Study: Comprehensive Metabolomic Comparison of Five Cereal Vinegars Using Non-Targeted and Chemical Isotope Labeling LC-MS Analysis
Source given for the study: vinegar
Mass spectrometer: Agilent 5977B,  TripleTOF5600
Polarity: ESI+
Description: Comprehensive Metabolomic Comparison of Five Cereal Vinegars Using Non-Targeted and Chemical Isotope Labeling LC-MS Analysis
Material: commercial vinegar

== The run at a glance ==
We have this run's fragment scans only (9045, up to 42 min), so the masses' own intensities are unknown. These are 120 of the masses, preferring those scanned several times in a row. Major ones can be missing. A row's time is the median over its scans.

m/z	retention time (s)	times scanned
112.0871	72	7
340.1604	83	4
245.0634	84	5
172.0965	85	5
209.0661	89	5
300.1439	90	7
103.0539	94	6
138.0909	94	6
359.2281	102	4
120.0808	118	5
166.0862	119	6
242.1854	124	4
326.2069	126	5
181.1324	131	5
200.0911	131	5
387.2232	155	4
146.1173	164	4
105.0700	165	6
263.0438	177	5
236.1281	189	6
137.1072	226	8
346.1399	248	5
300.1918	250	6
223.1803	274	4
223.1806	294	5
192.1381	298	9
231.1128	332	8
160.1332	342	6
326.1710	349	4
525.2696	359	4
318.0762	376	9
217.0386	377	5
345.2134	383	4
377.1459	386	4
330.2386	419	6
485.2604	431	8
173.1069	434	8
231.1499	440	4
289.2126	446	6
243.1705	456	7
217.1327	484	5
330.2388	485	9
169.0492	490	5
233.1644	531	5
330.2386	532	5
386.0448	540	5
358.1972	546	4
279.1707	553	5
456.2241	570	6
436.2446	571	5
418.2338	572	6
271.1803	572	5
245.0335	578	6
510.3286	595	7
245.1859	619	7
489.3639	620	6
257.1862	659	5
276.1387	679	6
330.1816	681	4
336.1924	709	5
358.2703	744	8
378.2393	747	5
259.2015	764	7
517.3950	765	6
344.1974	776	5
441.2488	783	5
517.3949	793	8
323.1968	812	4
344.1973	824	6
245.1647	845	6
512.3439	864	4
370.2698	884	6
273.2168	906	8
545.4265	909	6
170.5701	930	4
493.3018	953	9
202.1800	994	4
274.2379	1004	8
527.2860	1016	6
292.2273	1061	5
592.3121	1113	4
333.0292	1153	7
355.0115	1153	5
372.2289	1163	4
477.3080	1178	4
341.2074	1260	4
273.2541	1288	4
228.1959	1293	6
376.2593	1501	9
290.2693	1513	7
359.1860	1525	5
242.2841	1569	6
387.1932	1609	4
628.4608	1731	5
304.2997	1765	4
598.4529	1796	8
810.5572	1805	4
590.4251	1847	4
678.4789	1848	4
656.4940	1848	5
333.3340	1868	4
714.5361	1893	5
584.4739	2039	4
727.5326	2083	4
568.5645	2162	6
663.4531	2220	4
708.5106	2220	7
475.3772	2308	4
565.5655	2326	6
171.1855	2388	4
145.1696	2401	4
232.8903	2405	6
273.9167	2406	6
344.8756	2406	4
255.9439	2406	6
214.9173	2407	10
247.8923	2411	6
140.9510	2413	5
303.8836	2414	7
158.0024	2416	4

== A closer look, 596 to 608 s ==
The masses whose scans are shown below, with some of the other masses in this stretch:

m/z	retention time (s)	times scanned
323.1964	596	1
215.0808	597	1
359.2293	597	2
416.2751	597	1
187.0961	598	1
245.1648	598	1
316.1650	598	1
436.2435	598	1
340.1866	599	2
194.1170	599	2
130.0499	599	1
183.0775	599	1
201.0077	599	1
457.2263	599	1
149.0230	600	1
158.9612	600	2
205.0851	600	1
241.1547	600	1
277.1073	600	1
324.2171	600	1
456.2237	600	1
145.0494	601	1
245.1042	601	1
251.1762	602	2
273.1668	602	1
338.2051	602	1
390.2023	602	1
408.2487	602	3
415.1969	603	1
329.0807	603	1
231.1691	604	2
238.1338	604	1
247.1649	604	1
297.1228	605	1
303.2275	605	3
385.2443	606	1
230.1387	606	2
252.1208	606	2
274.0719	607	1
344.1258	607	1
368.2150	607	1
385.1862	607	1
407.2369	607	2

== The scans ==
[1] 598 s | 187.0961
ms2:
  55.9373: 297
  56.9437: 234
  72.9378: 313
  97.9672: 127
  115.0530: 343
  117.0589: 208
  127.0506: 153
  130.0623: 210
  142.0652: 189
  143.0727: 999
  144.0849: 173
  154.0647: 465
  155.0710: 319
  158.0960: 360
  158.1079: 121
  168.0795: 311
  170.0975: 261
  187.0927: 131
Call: Mass differences fit CH4O to 155.0710. Low-mass fragments fit 155.0710 C8H11O3+, 142.0652 C10H8N+.

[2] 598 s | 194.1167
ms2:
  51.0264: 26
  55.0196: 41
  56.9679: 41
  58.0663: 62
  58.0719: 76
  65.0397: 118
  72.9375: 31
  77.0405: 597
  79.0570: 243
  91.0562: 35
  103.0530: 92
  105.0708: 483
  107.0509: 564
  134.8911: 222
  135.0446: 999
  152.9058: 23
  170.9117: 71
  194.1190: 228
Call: Best ion formula, uncertain: C11H16NO2+. This spectrum alone may not be enough to confirm it.

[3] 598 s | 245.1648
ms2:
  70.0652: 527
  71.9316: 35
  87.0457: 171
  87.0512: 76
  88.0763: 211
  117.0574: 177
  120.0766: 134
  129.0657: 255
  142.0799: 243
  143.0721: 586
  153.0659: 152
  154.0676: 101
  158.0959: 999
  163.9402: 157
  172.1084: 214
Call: Ion C15H21N2O+, likely [M+H]+ of C15H20N2O; structure open.
Fragment ions:
- 158.0959 = C11H12N+
- 143.0721 = C10H9N+•
- 117.0574 = C8H7N+•
- 88.0763 = C4H10NO+
- 70.0652 = C4H8N+

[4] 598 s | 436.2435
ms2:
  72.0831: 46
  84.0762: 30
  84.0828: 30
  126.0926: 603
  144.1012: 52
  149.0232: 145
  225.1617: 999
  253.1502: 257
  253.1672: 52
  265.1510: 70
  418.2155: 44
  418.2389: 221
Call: Ion C22H34N3O6+, likely [M+H]+ of C22H33N3O6; structure open. Class: Carboxylic acids and derivatives.
Fragment ions:
- 225.1617 = C12H21N2O2+
- 149.0232 = C8H5O3+
- 144.1012 = C7H14NO2+
- 126.0926 = C7H12NO+

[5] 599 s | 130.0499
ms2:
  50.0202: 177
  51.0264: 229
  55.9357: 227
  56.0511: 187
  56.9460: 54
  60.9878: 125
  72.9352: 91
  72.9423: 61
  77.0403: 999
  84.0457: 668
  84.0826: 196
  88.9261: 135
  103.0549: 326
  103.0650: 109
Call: Ion formula C5H8NO3+; adduct and structure open.

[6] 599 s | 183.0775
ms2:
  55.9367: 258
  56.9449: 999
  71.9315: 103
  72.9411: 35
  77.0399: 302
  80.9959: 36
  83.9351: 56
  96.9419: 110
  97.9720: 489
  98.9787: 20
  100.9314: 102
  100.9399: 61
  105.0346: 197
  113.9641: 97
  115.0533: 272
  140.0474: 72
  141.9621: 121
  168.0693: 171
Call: Best ion formula, uncertain: C6H16O4P+. This spectrum alone may not be enough to confirm it. Much of the strong signal is not assigned to this ion.

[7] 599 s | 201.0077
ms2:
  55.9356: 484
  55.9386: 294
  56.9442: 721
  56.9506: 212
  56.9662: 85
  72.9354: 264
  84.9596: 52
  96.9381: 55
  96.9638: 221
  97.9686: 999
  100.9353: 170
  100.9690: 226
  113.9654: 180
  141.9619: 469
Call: Likely inorganic or metal-containing ion.

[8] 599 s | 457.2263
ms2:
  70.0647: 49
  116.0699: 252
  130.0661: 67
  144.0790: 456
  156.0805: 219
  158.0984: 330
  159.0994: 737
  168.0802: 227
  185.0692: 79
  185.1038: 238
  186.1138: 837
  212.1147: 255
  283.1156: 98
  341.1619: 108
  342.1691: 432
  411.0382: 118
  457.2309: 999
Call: Low-mass fragments fit 156.0805 C11H10N+, 130.0661 C9H8N+, 116.0699 C5H10NO2+, 70.0647 C4H8N+.

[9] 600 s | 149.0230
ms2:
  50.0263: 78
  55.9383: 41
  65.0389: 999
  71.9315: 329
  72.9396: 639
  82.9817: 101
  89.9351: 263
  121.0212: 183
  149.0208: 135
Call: Ion formula C8H5O3+; adduct and structure open. Possibly formed in the source. Much of the strong signal is not assigned to this ion.

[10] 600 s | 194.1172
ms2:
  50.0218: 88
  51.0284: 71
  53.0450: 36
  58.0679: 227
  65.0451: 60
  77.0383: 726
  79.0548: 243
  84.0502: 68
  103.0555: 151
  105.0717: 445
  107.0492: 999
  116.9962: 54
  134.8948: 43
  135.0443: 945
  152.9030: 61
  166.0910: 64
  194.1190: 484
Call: Ion formula C11H16NO2+; adduct and structure open.
Fragment ions:
- 194.1190 = C11H16NO2+ (precursor)
- 135.0443 = C8H7O2+
- 107.0492 = C7H7O+
- 103.0555 = C8H7+
- 79.0548 = C6H7+
- 77.0383 = C6H5+

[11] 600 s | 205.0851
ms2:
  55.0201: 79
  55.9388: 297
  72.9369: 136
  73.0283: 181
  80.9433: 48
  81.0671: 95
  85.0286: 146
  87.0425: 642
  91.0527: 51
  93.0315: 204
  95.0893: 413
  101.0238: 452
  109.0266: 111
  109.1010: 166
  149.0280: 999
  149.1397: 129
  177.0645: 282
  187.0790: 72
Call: Low-mass fragments fit 109.1010 C8H13+, 101.0238 C4H5O3+, 85.0286 C4H5O2+, 73.0283 C3H5O2+.

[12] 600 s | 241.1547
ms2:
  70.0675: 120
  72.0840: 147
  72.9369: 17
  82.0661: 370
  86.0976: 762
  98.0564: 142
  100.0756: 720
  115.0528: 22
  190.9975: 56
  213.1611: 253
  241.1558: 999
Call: Ion C12H21N2O3+, likely [M+H]+ of C12H20N2O3; structure open. Class: Carboxylic acids and derivatives.
Fragment ions:
- 241.1558 = C12H21N2O3+ (precursor)
- 213.1611 = C11H21N2O2+
- 100.0756 = C5H10NO+
- 86.0976 = C5H12N+
- 82.0661 = C5H8N+
Structure candidates for C12H20N2O3 [M+H]+, most likely first:
- CCC(C)C1NC(=O)C2(CCOCC2)NC1=O (0.07)
- CCCCC1NC(=O)C2CC(CO)CN2C1=O (in silico) (0.03)
- not listed (0.90)

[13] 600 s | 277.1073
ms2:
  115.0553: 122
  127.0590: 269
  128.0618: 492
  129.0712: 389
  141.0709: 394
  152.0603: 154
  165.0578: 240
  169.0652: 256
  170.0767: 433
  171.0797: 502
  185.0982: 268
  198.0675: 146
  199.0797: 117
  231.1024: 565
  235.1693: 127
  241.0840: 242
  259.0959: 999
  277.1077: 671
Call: Ion C15H17O5+, likely [M+H]+ of C15H16O5; structure open.
Fragment ions:
- 277.1077 = C15H17O5+ (precursor)
- 259.0959 = C15H15O4+
- 231.1024 = C14H15O3+
- 198.0675 = C13H10O2+•
- 171.0797 = C12H11O+
- 169.0652 = C12H9O+
- 141.0709 = C11H9+
- 129.0712 = C10H9+
- 128.0618 = C10H8+•
- 115.0553 = C9H7+

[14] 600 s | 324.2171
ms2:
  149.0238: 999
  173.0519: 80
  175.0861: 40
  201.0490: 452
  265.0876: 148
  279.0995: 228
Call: Ion C18H30NO4+, likely [M+NH4]+ of C18H26O4; structure open. Class: Benzene and substituted derivatives.
Fragment ions:
- 149.0238 = C8H5O3+

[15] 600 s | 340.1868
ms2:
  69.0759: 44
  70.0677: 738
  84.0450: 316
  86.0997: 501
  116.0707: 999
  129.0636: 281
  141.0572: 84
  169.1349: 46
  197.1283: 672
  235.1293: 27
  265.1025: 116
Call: Ion C16H26N3O5+, likely [M+H]+ of C16H25N3O5; structure open.
Fragment ions:
- 197.1283 = C10H17N2O2+
- 169.1349 = C9H17N2O+
- 116.0707 = C5H10NO2+
- 84.0450 = C4H6NO+
Structure candidates for C16H25N3O5 [M+H]+, most likely first:
- CCC(C)C(NC(=O)C1CCC(=O)N1)C(=O)N1CCCC1C(=O)O (0.53)
- CC(C)CC(NC(=O)C1CCC(=O)N1)C(=O)N1CCCC1C(=O)O (0.11)
- not listed (0.36)

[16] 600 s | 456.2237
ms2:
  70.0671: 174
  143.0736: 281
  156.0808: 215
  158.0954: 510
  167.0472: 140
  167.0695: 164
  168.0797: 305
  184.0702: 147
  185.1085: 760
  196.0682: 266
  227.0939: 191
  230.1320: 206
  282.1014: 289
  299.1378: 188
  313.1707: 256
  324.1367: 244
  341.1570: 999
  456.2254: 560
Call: Low-mass fragments fit 156.0808 C11H10N+.

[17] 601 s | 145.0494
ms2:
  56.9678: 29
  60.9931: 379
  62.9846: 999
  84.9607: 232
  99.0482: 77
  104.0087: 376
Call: Ion formula C6H9O4+; adduct and structure open. Much of the strong signal is not assigned to this ion.

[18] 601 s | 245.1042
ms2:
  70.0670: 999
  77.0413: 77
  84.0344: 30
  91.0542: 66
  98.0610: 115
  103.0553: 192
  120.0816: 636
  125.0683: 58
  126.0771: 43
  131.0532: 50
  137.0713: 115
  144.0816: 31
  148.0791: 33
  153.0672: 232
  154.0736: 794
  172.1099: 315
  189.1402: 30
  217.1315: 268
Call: Low-mass fragments fit 120.0816 C8H10N+, 103.0553 C8H7+, 98.0610 C5H8NO+, 91.0542 C7H7+. Commonly read as 120.0816 (phenylalanine immonium), though other structures fit.

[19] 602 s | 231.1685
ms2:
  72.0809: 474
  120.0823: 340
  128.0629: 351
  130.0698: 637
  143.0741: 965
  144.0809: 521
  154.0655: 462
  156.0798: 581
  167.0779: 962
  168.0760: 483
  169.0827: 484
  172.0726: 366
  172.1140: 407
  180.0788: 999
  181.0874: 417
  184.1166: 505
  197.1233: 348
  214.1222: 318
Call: Ion formula C11H23N2O3+; adduct and structure open. This scan alone may not settle the call. Much of the strong signal is not assigned to this ion.

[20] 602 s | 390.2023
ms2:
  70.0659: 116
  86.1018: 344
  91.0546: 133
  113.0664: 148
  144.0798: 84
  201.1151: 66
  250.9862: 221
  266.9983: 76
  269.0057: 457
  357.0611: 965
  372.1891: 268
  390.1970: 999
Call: Low-mass fragments fit 91.0546 C7H7+, 70.0659 C4H8N+.

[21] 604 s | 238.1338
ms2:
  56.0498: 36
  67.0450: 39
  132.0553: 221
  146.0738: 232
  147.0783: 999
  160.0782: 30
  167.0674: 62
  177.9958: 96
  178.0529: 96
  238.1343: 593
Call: Ion C15H16N3+, likely [M+H]+ of C15H15N3; structure open.
Fragment ions:
- 238.1343 = C15H16N3+ (precursor)
- 147.0783 = C8H9N3+•
- 132.0553 = C7H6N3+
Structure candidates for C15H15N3 [M+H]+, most likely first:
- 2-(2-phenylethyl)-3H-benzimidazol-5-amine, Nc1ccc2nc(CCc3ccccc3)[nH]c2c1 (0.15)
- not listed (0.85)

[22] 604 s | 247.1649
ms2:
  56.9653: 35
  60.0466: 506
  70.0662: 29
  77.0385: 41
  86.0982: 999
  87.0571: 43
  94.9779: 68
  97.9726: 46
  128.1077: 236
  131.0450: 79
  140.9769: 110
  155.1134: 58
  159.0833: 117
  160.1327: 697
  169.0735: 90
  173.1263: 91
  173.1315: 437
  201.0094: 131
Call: Ion formula C11H23N2O4+; adduct and structure open. This ion alone may not settle the call. Much of the strong signal is not assigned to this ion.

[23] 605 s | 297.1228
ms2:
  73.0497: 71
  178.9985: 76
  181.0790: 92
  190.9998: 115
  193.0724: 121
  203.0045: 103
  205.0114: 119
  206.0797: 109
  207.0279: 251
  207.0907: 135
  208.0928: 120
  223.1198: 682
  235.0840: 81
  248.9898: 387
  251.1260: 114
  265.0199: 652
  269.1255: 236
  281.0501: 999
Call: Best ion formula, uncertain: C17H17N2O3+. Much of the strong signal is not assigned to this ion.

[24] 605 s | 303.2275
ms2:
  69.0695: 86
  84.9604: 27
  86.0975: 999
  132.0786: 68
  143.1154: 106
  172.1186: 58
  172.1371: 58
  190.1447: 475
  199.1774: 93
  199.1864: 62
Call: Ion C15H31N2O4+, likely [M+H]+ of C15H30N2O4; structure open.
Fragment ions:
- 190.1447 = C9H20NO3+
- 86.0975 = C5H12N+
- 69.0695 = C5H9+
Structure candidates for C15H30N2O4 [M+H]+, most likely first:
- CCC(C)C(N)C(=O)NC(C(=O)OCCCO)C(C)CC (in silico) (0.10)
- not listed (0.90)

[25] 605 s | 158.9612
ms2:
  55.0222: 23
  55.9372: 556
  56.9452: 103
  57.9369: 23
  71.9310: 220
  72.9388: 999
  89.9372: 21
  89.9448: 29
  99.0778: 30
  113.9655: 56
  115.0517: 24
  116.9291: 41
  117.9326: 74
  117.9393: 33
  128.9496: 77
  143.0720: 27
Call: Likely inorganic or metal-containing ion.

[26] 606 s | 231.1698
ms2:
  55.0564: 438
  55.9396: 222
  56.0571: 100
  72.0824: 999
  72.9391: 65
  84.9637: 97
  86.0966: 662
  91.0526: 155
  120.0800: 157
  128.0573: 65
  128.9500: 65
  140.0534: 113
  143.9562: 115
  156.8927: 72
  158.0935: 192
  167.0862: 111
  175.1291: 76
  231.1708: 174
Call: Ion C11H23N2O3+, likely [M+H]+ of C11H22N2O3; structure open. Much of the strong signal is not assigned to this ion.

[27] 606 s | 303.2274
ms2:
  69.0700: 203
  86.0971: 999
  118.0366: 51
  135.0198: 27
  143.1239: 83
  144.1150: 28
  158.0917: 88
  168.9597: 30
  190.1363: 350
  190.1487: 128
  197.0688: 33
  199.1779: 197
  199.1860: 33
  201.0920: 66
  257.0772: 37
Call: Ion C15H31N2O4+, likely [M+H]+ of C15H30N2O4; structure open. Class: Carboxylic acids and derivatives.
Fragment ions:
- 190.1363 = C13H18O+•
- 86.0971 = C5H12N+
- 69.0700 = C5H9+
Structure candidates for C15H30N2O4 [M+H]+, most likely first:
- CCC(C)C(N)C(=O)NC(C(=O)OCCCO)C(C)CC (in silico) (0.10)
- not listed (0.90)

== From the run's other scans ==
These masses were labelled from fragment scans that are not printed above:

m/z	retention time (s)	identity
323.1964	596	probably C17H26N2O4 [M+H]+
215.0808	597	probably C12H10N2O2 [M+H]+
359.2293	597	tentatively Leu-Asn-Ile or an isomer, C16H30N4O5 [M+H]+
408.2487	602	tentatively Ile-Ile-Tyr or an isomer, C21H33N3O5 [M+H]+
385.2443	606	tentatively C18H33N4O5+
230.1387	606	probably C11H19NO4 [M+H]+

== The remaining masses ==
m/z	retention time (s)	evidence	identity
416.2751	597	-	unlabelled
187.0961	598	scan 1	unlabelled
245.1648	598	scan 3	probably C15H20N2O [M+H]+
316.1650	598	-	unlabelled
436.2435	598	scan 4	probably C22H33N3O6 [M+H]+
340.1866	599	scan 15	probably C16H25N3O5 [M+H]+
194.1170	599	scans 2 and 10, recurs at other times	tentatively C11H16NO2+ (perhaps background, or a peak's tail)
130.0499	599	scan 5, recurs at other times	probably C5H8NO3+ (perhaps background, or a peak's tail)
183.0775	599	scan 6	tentatively C6H16O4P+ (the spectrum may be mixed)
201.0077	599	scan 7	probably an inorganic or metal-containing ion
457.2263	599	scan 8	unlabelled
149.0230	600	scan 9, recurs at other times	probably C8H5O3+ (the spectrum may be mixed) (perhaps background, or a peak's tail)
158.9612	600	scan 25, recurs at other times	probably an inorganic or metal-containing ion (perhaps background, or a peak's tail)
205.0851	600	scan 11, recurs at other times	unlabelled (perhaps background, or a peak's tail)
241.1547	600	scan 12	probably C12H20N2O3 [M+H]+
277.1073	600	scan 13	probably C15H16O5 [M+H]+
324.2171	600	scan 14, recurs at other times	probably C18H26O4 [M+NH4]+ (perhaps background, or a peak's tail)
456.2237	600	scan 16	unlabelled
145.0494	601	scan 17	probably C6H9O4+ (the spectrum may be mixed)
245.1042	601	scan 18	unlabelled
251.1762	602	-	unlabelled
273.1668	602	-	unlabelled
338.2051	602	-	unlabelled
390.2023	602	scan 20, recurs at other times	unlabelled (perhaps background, or a peak's tail)
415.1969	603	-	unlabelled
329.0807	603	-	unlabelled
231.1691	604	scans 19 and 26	probably C11H22N2O3 [M+H]+ (the spectrum may be mixed)
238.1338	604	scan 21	probably C15H15N3 [M+H]+
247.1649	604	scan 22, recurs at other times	probably C11H23N2O4+ (the spectrum may be mixed) (perhaps background, or a peak's tail)
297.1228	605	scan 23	tentatively C17H17N2O3+ (the spectrum may be mixed)
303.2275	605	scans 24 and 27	probably C15H30N2O4 [M+H]+
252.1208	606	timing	probably [M+Na]+ of the molecule that gives 230.1387 (C11H19NO4)
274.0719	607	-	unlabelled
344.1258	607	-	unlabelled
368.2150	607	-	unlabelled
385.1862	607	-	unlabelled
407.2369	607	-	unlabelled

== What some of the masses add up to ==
- At 606 s, 2 masses probably come from one molecule, C11H19NO4: 230.1387 [M+H]+ and 252.1208 [M+Na]+.